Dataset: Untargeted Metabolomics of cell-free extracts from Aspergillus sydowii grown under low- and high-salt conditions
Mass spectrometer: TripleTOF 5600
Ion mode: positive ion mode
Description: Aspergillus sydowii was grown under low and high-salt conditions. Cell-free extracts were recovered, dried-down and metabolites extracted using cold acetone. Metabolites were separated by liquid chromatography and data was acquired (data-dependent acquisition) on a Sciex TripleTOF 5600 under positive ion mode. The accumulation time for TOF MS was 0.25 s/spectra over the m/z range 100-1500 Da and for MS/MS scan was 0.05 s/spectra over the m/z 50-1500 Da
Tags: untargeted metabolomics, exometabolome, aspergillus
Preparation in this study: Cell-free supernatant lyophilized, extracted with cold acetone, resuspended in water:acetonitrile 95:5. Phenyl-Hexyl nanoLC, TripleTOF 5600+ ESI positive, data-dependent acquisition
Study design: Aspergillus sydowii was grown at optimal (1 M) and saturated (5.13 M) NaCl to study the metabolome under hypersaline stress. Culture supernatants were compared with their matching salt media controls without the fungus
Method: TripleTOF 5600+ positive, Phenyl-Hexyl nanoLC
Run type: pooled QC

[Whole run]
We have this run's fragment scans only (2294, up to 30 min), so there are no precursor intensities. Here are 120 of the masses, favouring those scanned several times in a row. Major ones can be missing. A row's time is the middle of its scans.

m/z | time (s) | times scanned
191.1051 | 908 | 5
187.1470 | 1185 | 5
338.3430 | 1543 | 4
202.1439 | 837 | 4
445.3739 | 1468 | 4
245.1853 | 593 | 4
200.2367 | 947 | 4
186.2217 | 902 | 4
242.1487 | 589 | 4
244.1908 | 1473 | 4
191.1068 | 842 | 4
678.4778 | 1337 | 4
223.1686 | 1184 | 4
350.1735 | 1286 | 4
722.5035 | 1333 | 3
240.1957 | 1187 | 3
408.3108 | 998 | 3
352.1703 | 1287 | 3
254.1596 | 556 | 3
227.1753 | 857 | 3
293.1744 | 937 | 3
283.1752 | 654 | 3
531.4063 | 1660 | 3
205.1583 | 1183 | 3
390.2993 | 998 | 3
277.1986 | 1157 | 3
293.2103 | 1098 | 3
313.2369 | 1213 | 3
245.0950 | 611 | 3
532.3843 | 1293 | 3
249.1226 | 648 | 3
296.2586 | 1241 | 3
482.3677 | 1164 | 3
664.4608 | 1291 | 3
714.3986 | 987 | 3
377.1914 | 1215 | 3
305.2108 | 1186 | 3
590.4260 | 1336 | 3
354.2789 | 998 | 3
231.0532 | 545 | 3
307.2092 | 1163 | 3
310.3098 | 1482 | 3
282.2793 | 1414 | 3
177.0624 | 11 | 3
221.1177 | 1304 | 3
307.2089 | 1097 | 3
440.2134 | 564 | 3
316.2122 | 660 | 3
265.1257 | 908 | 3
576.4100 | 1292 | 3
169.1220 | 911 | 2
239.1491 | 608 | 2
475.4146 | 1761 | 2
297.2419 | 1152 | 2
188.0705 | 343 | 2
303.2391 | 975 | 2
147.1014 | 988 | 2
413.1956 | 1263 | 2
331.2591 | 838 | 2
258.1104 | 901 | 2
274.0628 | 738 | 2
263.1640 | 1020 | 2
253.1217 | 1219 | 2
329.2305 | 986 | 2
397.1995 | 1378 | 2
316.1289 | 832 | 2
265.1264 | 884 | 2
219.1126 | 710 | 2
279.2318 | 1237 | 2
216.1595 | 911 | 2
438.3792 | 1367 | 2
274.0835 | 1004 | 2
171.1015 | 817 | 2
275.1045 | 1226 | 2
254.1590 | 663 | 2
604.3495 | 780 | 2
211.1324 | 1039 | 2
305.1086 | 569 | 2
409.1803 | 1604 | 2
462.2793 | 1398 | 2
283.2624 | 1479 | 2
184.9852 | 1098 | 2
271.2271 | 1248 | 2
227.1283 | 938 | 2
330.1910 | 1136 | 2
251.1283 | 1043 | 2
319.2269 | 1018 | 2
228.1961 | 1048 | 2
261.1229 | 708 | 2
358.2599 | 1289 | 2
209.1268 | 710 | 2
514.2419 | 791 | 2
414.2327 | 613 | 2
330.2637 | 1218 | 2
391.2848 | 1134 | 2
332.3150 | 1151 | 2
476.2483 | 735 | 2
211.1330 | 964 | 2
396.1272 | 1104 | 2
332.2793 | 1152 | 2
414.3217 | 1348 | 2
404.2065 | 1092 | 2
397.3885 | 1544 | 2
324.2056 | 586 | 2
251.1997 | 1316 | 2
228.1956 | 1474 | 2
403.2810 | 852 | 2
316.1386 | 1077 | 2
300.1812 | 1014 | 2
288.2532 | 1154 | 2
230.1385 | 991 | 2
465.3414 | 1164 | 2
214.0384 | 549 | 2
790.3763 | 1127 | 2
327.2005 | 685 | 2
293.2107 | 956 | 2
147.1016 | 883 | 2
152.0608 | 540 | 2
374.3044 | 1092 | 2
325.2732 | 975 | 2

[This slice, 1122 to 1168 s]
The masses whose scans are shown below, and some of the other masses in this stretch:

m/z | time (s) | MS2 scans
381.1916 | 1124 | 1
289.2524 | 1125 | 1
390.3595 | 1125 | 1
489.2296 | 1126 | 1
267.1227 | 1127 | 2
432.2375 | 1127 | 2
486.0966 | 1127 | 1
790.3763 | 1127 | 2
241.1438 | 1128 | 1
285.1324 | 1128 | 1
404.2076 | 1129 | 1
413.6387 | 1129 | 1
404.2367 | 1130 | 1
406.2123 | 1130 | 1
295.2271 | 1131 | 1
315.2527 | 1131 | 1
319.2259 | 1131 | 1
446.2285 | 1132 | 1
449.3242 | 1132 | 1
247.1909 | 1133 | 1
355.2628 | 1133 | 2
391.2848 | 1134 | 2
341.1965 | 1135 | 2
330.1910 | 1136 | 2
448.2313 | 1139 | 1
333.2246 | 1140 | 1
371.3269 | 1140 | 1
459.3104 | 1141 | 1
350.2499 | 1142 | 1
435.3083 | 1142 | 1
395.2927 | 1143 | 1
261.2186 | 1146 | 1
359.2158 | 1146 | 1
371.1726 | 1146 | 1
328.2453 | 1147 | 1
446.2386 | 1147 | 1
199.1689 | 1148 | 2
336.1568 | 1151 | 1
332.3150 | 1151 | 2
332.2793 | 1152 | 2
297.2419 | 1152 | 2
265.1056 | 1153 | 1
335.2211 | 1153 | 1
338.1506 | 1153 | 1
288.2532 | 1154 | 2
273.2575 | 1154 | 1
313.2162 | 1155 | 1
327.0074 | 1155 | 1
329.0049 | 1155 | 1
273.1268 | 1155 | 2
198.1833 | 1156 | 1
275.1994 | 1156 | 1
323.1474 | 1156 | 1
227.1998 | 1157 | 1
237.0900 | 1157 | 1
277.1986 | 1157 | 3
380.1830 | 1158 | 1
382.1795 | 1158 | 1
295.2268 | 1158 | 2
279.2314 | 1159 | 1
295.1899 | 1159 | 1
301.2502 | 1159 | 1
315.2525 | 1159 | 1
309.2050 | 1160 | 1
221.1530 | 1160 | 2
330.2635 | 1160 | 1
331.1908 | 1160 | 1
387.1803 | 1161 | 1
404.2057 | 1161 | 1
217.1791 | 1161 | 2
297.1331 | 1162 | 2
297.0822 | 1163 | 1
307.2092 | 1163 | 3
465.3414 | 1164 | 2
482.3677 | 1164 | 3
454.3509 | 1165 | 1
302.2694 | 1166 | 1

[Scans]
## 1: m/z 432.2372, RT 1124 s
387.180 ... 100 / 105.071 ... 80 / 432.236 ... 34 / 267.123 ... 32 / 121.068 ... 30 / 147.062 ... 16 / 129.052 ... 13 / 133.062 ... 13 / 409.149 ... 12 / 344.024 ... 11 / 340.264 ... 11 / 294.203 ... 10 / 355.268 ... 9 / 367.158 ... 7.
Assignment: Neutral losses: C2H7N to 387.180. Fragments with one fitting formula: 105.071 C8H9+.

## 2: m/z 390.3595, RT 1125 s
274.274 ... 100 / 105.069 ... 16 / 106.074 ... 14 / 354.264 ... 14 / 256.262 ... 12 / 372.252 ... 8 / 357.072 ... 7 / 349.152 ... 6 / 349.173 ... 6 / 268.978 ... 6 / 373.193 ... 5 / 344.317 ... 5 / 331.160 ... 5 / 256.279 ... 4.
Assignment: Candidate ion formulas, none certain: C22H48NO4+, score 0.20.

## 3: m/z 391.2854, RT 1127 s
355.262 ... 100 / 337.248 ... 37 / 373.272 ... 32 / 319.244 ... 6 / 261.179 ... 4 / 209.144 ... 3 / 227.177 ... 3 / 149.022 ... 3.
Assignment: [M+H]+ of C24H38O4; a weak lead is 3a,7k-chenodeoxy-cholic-acid, CC(CCC(=O)O)C1CCC2C3C(=O)CC4CC(O)CCC4(C)C3CCC12C or something close to it. (p = 0.65). Class: Steroids and steroid derivatives.
Ranked candidates:
- 3a,7k-chenodeoxy-cholic-acid, CC(CCC(=O)O)C1CCC2C3C(=O)CC4CC(O)CCC4(C)C3CCC12C as [M+H]+ (0.19)
- 3beta-Hydroxy-11-oxo-5beta-cholan-24-oic Acid, CC(CCC(=O)O)C1CCC2C3CCC4CC(O)CCC4(C)C3C(=O)CC12C as [M+H]+ (0.09)
- CC(CCC(=O)O)C1CCC2C3CC(=O)C4CC(O)CCC4(C)C3CCC12C as [M+H]+ (0.08)
- 6a,12a-Dihydroxylithocholic acid, CC(CCC(=O)O)C1CCC2C3CC(O)C4CC(O)CCC4(C)C3CC(O)C12C as [M+H-H2O]+ (0.05)
- CC(CCC(=O)O)C1CCC2C3CCC4CCCCC4(C)C3C(=O)C(O)C12C as [M+H]+ (0.03)
- something else (0.56)
Annotated peaks:
- m/z 319.244 C24H31+
- m/z 355.262 C24H35O2+ (2 H2O lost)
- m/z 373.272 C24H37O3+ (H2O lost)

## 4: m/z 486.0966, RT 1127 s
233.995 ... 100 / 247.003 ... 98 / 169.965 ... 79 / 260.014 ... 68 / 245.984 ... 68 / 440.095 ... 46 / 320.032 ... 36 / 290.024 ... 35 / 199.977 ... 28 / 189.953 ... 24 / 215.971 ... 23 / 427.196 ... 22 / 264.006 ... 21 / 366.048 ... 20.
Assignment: Candidate ion formulas, none certain: C22H20N3O8S+, score 0.33.

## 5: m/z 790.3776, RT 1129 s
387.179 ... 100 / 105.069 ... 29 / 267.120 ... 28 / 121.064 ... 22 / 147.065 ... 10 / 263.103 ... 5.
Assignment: [2M+NH4]+ of C22H26O6; best candidate, uncertain: Cc1ccc(C2OC3COC(c4ccc(C)cc4)OC3C(C(O)CO)O2)cc1. Another ion of the same compound would help confirm this. (p = 0.50).
Annotated peaks:
- m/z 105.069 C8H9+
- m/z 121.064 C8H9O+
- m/z 147.065 C6H11O4+
- m/z 387.179 C22H27O6+

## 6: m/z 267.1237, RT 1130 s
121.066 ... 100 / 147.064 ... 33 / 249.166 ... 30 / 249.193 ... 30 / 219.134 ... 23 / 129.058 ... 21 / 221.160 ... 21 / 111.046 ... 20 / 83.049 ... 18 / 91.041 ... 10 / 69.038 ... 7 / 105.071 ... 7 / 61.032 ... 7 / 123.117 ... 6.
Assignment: Best ion formula, uncertain: C14H19O5+. A better scan would help confirm this. Some main peaks are unassigned, so the spectrum may be mixed.

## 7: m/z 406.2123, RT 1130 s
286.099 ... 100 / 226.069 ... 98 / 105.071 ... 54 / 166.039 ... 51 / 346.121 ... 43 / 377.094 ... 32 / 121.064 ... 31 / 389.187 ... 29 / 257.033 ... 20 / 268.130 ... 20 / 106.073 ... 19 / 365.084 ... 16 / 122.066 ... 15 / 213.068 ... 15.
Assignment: Neutral losses: NH3 to 389.187. Fragments with one fitting formula: 105.071 C8H9+.

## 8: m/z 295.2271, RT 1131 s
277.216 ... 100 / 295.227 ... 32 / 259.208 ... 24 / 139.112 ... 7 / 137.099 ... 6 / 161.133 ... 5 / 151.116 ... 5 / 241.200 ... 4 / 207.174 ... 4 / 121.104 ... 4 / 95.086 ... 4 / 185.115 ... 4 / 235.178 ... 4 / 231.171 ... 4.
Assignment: Ion C18H31O3+, likely [M+H]+ of C18H30O3; structure open. (p = 0.84).
Annotated peaks:
- m/z 139.112 C9H15O+
- m/z 161.133 C12H17+
- m/z 207.174 C14H23O+ (C4H8O2 lost)
- m/z 277.216 C18H29O2+ (H2O lost)
- m/z 295.227 precursor

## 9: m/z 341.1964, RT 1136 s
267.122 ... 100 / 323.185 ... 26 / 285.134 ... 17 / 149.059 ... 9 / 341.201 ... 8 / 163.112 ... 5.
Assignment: Ion C18H29O6+, likely [M+H]+ of C18H28O6; structure open. (p = 0.95). Class: Benzene and substituted derivatives.
Ranked candidates for C18H28O6 [M+H]+:
- CC(C)(C)c1cc(CCC(=O)OCC(CO)(CO)CO)ccc1O (in silico) (0.21)
- something else (0.79)
Annotated peaks:
- m/z 149.059 C9H9O2+
- m/z 163.112 C11H15O+
- m/z 267.122 C14H19O5+ (C4H10O lost)
- m/z 285.134 C14H21O6+ (C4H8 lost)
- m/z 323.185 C18H27O5+ (H2O lost)

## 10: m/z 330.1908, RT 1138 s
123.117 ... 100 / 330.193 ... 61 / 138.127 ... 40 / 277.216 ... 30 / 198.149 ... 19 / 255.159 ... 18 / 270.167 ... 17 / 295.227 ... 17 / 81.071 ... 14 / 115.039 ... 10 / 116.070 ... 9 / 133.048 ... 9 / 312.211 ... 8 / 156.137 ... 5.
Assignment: Ion C16H28NO6+, likely [M+H]+ of C16H27NO6; structure open. (p = 0.97).
Annotated peaks:
- m/z 81.071 C6H9+
- m/z 115.039 C5H7O3+
- m/z 116.070 C5H10NO2+
- m/z 123.117 C9H15+
- m/z 138.127 C9H16N+
- m/z 198.149 C11H20NO2+
- m/z 255.159 C14H23O4+ (C2H5NO2 lost)
- m/z 330.193 precursor

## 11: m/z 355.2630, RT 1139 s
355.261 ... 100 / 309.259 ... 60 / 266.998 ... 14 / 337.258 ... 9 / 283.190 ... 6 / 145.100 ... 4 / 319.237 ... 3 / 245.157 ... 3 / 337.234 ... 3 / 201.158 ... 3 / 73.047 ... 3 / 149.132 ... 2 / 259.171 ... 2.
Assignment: Appears at about the same time as scan 3, and the two masses fit one molecule, C24H38O4, as [M+H]+ there and [M+H-2H2O]+ here. So this ion is probably C24H35O2+.
Annotated peaks:
- m/z 145.100 C11H13+
- m/z 309.259 C23H33+ (CH2O2 lost)
- m/z 355.261 precursor

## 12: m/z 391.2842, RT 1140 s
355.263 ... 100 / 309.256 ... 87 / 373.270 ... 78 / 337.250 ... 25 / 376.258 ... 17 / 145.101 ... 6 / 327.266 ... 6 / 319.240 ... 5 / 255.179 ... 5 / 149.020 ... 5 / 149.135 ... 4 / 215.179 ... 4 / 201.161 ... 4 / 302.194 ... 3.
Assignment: [M+H]+ of 12-Ketolithocholic acid (C24H38O4); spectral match. CC(CCC(=O)O)C1CCC2C3CCC4CC(O)CCC4(C)C3CC(=O)C12C. Compound class: Lipids and lipid-like molecules > Steroids and steroid derivatives.
Annotated peaks:
- m/z 145.101 C11H13+
- m/z 215.179 C16H23+
- m/z 309.256 C23H33+
- m/z 319.240 C24H31+
- m/z 327.266 C23H35O+ (CH2O2 + H2O lost)
- m/z 355.263 C24H35O2+ (2 H2O lost)

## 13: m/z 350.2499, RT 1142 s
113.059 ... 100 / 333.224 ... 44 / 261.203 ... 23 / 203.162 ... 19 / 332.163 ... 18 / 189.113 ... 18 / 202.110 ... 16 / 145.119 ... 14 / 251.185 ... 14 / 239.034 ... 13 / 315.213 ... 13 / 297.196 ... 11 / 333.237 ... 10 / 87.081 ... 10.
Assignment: Neutral losses: NH3 to 333.224, H2O + NH3 to 315.213. Fragments with one fitting formula: 87.081 C5H11O+.

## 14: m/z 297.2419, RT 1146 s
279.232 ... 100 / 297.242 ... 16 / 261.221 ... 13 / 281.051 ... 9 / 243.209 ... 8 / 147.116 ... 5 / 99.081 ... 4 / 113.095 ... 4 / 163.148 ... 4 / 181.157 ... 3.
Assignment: Composition C18H33O3+; not identified further. (p = 1.00).
Annotated peaks:
- m/z 99.081 C6H11O+
- m/z 243.209 C18H27+ (3 H2O lost)
- m/z 261.221 C18H29O+ (2 H2O lost)
- m/z 279.232 C18H31O2+ (H2O lost)
- m/z 297.242 precursor

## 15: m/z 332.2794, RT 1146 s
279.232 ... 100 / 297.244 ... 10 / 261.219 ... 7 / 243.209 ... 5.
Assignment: Ion C18H38NO4+, likely [M+NH4]+ of C18H34O4; structure open. (p = 0.98).
Annotated peaks:
- m/z 279.232 C18H31O2+ (2 H2O + NH3 lost)
- m/z 297.244 C18H33O3+ (H2O + NH3 lost)

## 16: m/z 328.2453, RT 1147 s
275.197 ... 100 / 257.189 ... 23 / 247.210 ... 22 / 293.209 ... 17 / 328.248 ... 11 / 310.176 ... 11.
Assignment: Best ion formula, uncertain: C18H34NO4+. A better scan would help confirm this. Some main peaks are unassigned, so the spectrum may be mixed.

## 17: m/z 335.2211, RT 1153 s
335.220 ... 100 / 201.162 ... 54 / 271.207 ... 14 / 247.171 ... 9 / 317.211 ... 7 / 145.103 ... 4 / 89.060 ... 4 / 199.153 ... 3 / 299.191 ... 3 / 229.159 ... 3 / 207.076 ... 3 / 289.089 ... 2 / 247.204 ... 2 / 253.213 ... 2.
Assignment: Composition C20H31O4+; not identified further. A better scan would help confirm this.

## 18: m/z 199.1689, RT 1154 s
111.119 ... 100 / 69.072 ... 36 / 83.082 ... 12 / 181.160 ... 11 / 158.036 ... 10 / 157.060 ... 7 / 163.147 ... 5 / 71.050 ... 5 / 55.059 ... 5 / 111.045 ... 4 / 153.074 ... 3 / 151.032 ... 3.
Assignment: Composition C12H23O2+; not identified further. A better scan would help confirm this. Some main peaks are unassigned, so the spectrum may be mixed.

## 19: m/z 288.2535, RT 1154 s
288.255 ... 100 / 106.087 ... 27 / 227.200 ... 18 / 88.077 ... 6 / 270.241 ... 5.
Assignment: [M+H]+ of C16H33NO3: Lauryl diethanolamide, CCCCCCCCCCCC(=O)N(CCO)CCO, or an isomer much like it. (p = 0.98). Class: Fatty Acyls.
Ranked candidates for C16H33NO3 [M+H]+:
- Lauryl diethanolamide, CCCCCCCCCCCC(=O)N(CCO)CCO (0.16)
- something else (0.84)
Annotated peaks:
- m/z 88.077 C4H10NO+
- m/z 106.087 C4H12NO2+
- m/z 227.200 C14H27O2+ (C2H7NO lost)
- m/z 270.241 C16H32NO2+ (H2O lost)
- m/z 288.255 precursor

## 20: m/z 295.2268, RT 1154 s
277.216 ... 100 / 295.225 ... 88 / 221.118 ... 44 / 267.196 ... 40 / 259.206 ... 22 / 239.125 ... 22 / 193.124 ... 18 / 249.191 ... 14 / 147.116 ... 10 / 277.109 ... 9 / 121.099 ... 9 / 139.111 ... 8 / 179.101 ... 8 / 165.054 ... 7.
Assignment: Composition C18H31O3+; not identified further. (p = 1.00).
Annotated peaks:
- m/z 139.111 C9H15O+
- m/z 147.116 C11H15+
- m/z 259.206 C18H27O+ (2 H2O lost)
- m/z 267.196 C16H27O3+ (C2H4 lost)
- m/z 277.216 C18H29O2+ (H2O lost)
- m/z 295.225 precursor

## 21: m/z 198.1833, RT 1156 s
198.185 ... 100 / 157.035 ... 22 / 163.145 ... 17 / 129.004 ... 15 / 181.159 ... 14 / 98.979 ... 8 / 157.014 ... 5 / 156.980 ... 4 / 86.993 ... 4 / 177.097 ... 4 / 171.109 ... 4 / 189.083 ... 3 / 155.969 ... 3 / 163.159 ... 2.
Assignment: No annotation.

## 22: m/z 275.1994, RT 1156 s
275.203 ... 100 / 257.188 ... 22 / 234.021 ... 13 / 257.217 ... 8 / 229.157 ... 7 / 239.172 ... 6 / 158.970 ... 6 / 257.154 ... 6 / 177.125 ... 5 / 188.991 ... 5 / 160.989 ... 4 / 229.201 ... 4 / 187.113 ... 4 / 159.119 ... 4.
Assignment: Neutral losses: C2H6O to 229.157.

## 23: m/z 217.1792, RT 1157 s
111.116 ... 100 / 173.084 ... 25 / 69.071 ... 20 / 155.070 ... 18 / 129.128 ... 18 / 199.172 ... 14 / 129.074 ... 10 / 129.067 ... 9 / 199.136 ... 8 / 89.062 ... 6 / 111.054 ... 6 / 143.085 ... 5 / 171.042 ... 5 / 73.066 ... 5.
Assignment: Best ion formula, uncertain: C12H25O3+. Another ion of the same compound would help confirm this.

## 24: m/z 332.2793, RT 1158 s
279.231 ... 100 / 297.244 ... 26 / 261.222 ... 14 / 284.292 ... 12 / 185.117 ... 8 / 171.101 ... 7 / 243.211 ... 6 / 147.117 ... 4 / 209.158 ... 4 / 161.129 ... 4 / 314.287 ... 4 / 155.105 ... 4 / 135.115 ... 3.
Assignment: Ion C18H38NO4+, likely [M+NH4]+ of C18H34O4; structure open. (p = 0.95).
Annotated peaks:
- m/z 147.117 C11H15+
- m/z 171.101 C9H15O3+
- m/z 243.211 C18H27+
- m/z 261.222 C18H29O+
- m/z 279.231 C18H31O2+ (2 H2O + NH3 lost)
- m/z 297.244 C18H33O3+ (H2O + NH3 lost)

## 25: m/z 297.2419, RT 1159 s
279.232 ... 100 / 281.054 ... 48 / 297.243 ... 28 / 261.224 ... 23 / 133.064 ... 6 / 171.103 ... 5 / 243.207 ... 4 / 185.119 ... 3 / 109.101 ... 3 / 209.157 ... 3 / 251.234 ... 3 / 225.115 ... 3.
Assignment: This mass peaks at the same time as that of scan 15, and the two masses fit one molecule, C18H34O4, as [M+NH4]+ there and [M+H-H2O]+ here. That would make the ion C18H33O3+.
Annotated peaks:
- m/z 133.064 C9H9O+
- m/z 171.103 C9H15O3+
- m/z 279.232 C18H31O2+ (H2O lost)
- m/z 297.243 precursor

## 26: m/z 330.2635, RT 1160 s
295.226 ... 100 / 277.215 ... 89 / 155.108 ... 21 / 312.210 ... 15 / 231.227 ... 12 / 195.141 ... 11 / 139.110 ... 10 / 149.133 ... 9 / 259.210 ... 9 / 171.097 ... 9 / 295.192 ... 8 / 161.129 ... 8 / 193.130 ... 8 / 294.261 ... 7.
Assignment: Ion C18H36NO4+, likely [M+NH4]+ of C18H32O4; structure open. (p = 0.72).
Annotated peaks:
- m/z 149.133 C11H17+
- m/z 155.108 C9H15O2+
- m/z 277.215 C18H29O2+ (2 H2O + NH3 lost)
- m/z 295.226 C18H31O3+ (H2O + NH3 lost)

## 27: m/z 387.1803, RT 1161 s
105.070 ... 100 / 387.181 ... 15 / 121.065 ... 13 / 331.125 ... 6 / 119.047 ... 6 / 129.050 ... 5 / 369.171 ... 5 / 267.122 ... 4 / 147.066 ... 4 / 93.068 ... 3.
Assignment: Ion C22H27O6+, likely [M+H]+ of C22H26O6; structure open. (p = 0.89).
Ranked candidates for C22H26O6 [M+H]+:
- Cc1ccc(C2OC3COC(c4ccc(C)cc4)OC3C(C(O)CO)O2)cc1 (0.51)
- Cc1ccc(C2OCC(C3OC(c4ccc(C)cc4)OC3C(O)CO)O2)cc1 (0.05)
- Cc1ccc(C2OCC(C(O)C(O)C3COC(c4ccc(C)cc4)O3)O2)cc1 (0.04)
- something else (0.40)
Annotated peaks:
- m/z 105.070 C8H9+
- m/z 121.065 C8H9O+
- m/z 267.122 C14H19O5+
- m/z 369.171 C22H25O5+ (H2O lost)
- m/z 387.181 precursor

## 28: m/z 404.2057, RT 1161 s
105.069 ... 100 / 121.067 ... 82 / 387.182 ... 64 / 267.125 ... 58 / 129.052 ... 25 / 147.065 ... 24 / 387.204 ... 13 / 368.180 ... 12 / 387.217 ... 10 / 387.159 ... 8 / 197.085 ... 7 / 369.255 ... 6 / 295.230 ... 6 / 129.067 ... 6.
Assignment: Comes out with scan 27, and together they fit one molecule, C22H26O6, as [M+H]+ there and [M+NH4]+ here. That would make the ion C22H30NO6+.
Annotated peaks:
- m/z 105.069 C8H9+
- m/z 147.065 C6H11O4+
- m/z 267.125 C17H17NO2+•
- m/z 387.182 C22H27O6+ (NH3 lost)
- m/z 387.204 C22H29NO5+•

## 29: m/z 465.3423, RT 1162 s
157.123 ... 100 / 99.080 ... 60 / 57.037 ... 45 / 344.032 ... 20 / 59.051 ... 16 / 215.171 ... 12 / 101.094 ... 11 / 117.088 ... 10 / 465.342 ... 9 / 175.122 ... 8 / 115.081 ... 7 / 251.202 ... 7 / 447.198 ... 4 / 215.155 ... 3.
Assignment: Composition C24H49O8+; not identified further. Another ion of the same compound would help confirm this. (p = 0.95).
Annotated peaks:
- m/z 99.080 C6H11O+
- m/z 157.123 C9H17O2+
- m/z 251.202 C16H27O2+
- m/z 465.342 precursor

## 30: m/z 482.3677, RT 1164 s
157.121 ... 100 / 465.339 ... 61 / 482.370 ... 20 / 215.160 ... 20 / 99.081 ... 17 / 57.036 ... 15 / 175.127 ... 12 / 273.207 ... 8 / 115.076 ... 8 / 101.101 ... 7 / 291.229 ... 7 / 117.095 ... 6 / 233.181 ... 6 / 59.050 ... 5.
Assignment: Best ion formula, uncertain: C24H52NO8+. Another ion of the same compound would help confirm this.

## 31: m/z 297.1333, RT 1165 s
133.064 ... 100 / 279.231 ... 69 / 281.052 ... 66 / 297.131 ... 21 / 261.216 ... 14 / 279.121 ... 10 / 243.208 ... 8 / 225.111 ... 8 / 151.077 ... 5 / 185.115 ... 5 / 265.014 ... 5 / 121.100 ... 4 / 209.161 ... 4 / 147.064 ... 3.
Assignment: Reads as siloxane background ion. (p = 0.95)

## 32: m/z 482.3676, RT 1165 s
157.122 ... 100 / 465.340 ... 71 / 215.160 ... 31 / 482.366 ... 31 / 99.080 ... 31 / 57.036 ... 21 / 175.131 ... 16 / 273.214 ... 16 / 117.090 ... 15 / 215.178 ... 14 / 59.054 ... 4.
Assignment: Ion C24H52NO8+, likely [M+NH4]+ of C24H48O8; structure open. (p = 0.97). Class: Organooxygen compounds.
Ranked candidates for C24H48O8 [M+NH4]+:
- C=CCOCC(C)OCC(C)OCC(C)OCC(C)OCC(C)OCC(C)OCC(C)O (in silico) (0.17)
- C=CCOC(C)COC(C)COC(C)COC(C)COC(C)COC(C)COC(C)CO (in silico) (0.03)
- something else (0.80)
Annotated peaks:
- m/z 99.080 C6H11O+
- m/z 117.090 C6H13O2+
- m/z 157.122 C9H17O2+
- m/z 465.340 C24H49O8+ (NH3 lost)
- m/z 482.366 precursor

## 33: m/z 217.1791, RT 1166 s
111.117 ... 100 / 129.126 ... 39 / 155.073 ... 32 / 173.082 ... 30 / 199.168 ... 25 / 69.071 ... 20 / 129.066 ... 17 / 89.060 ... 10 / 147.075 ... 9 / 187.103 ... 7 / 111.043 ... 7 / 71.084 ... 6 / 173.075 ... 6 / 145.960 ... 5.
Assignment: Ion C12H25O3+, likely [M+H]+ of C12H24O3; structure open. (p = 0.92).
Ranked candidates for C12H24O3 [M+H]+:
- CC(C)C(=O)OCC(C)(C)C(O)C(C)C (0.19)
- 3-hydroxy-2,4,4-trimethylpentyl 2-methylpropanoate, CC(C)C(=O)OCC(C)C(O)C(C)(C)C (0.03)
- Propanoic acid, 2-methyl-, 2-ethyl-3-hydroxyhexyl ester, CCCC(O)C(CC)COC(=O)C(C)C (0.03)
- something else (0.75)
Annotated peaks:
- m/z 69.071 C5H9+
- m/z 111.117 C8H15+
- m/z 199.168 C12H23O2+ (H2O lost)

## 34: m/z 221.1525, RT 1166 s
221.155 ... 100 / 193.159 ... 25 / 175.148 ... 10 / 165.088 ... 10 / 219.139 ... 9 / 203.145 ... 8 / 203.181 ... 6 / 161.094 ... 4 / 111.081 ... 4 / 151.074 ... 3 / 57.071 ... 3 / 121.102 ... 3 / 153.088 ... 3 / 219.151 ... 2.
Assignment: Ion C14H21O2+, likely [M+H]+ of C14H20O2; structure open. A better scan would help confirm this. (p = 0.89).
Ranked candidates for C14H20O2 [M+H]+:
- 2,6-Di-tert-butyl-1,4-benzoquinone, CC(C)(C)C1=CC(=O)C=C(C(C)(C)C)C1=O (0.27)
- 3,5-Di-tert-butyl-o-benzoquinone, CC(C)(C)C1=CC(=O)C(=O)C(C(C)(C)C)=C1 (0.10)
- CC(C)(C)C1=CC(=O)C(C(C)(C)C)=CC1=O (0.04)
- something else (0.59)
Annotated peaks:
- m/z 57.071 C4H9+
- m/z 111.081 C7H11O+
- m/z 121.102 C9H13+
- m/z 175.148 C13H19+ (CH2O2 lost)
- m/z 193.159 C13H21O+ (CO lost)

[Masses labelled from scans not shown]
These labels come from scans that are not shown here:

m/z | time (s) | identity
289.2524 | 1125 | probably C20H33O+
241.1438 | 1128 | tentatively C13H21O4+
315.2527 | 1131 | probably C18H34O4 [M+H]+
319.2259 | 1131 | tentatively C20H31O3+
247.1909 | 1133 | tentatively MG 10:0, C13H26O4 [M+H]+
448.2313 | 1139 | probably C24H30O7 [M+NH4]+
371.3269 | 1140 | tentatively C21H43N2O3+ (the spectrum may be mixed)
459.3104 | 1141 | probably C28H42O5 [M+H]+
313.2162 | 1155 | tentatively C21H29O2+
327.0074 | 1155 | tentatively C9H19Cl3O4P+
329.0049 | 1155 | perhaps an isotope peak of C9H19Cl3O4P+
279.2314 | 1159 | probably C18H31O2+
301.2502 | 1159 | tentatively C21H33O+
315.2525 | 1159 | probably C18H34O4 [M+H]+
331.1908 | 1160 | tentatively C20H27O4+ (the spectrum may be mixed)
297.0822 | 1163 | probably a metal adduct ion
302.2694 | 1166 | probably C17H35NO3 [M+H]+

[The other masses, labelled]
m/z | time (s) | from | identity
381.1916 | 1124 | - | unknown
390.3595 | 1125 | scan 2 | unknown
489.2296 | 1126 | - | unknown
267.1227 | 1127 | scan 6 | tentatively C14H19O5+ (the spectrum may be mixed)
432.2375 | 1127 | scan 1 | unknown
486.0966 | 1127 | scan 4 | unknown
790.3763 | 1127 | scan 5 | tentatively Cc1ccc(C2OC3COC(c4ccc(C)cc4)OC3C(C(O)CO)O2)cc1, C22H26O6 [2M+NH4]+
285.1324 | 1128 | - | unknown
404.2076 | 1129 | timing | probably [M+NH4]+ of the molecule that gives 790.3763 (C22H26O6)
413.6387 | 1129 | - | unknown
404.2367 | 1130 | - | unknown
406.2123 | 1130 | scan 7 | unknown
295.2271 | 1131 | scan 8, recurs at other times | probably C18H30O3 [M+H]+ (perhaps background, or a peak's tail)
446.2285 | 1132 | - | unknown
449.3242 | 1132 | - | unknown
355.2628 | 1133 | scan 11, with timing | probably [M+H-2H2O]+ of the molecule that gives 391.2848 (putatively 12-Ketolithocholic acid)
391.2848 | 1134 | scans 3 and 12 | putatively 12-Ketolithocholic acid, C24H38O4 [M+H]+
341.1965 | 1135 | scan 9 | probably C18H28O6 [M+H]+
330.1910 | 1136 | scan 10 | probably C16H27NO6 [M+H]+
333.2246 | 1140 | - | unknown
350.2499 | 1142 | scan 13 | unknown
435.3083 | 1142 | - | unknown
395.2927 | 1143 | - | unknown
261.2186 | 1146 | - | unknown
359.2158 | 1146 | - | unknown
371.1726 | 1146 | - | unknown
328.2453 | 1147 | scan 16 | tentatively C18H34NO4+ (the spectrum may be mixed)
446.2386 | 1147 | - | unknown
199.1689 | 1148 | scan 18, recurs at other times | probably C12H23O2+ (the spectrum may be mixed) (perhaps background, or a peak's tail)
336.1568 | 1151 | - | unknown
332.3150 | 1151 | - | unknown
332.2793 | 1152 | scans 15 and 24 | probably C18H34O4 [M+NH4]+
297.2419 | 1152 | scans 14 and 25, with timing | probably [M+H-H2O]+ of the molecule that gives 332.2793 (C18H34O4)
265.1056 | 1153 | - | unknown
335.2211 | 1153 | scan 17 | probably C20H31O4+
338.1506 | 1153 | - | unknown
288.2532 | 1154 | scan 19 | Lauryl diethanolamide or an isomer, C16H33NO3 [M+H]+, usually a lab contaminant
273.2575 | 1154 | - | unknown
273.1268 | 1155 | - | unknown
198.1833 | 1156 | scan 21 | unknown
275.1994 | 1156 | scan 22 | unknown
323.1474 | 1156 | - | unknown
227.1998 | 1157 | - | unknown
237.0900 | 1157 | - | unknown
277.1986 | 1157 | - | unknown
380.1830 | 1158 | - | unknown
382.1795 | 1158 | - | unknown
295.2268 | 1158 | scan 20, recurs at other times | C18H31O3+ (perhaps background, or a peak's tail)
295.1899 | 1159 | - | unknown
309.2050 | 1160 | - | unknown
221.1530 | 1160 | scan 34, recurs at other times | probably C14H20O2 [M+H]+ (perhaps background, or a peak's tail)
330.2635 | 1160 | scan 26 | probably C18H32O4 [M+NH4]+
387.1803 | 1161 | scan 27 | probably C22H26O6 [M+H]+
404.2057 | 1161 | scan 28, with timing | probably [M+NH4]+ of the molecule that gives 387.1803 (C22H26O6)
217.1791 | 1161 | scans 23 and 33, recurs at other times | probably C12H24O3 [M+H]+ (perhaps background, or a peak's tail)
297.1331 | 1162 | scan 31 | probably a siloxane background ion
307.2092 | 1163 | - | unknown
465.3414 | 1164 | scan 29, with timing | probably [M+H]+ of the molecule that gives 482.3677 (C24H48O8)
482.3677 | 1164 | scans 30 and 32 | probably C24H48O8 [M+NH4]+
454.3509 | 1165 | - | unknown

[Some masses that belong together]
- At 1127 s, 2 masses probably come from one molecule, tentatively Cc1ccc(C2OC3COC(c4ccc(C)cc4)OC3C(C(O)CO)O2)cc1 (C22H26O6): 790.3763 [2M+NH4]+ and 404.2076 [M+NH4]+.
- At 1134 s, 2 masses probably come from one molecule, putatively 12-Ketolithocholic acid (C24H38O4): 391.2848 [M+H]+ and 355.2628 [M+H-2H2O]+.
- At 1152 s, 2 masses probably come from one molecule, C18H34O4: 332.2793 [M+NH4]+ and 297.2419 [M+H-H2O]+.
- At 1161 s, 2 masses probably come from one molecule, C22H26O6: 387.1803 [M+H]+ and 404.2057 [M+NH4]+.
- At 1164 s, 2 masses probably come from one molecule, C24H48O8: 482.3677 [M+NH4]+ and 465.3414 [M+H]+.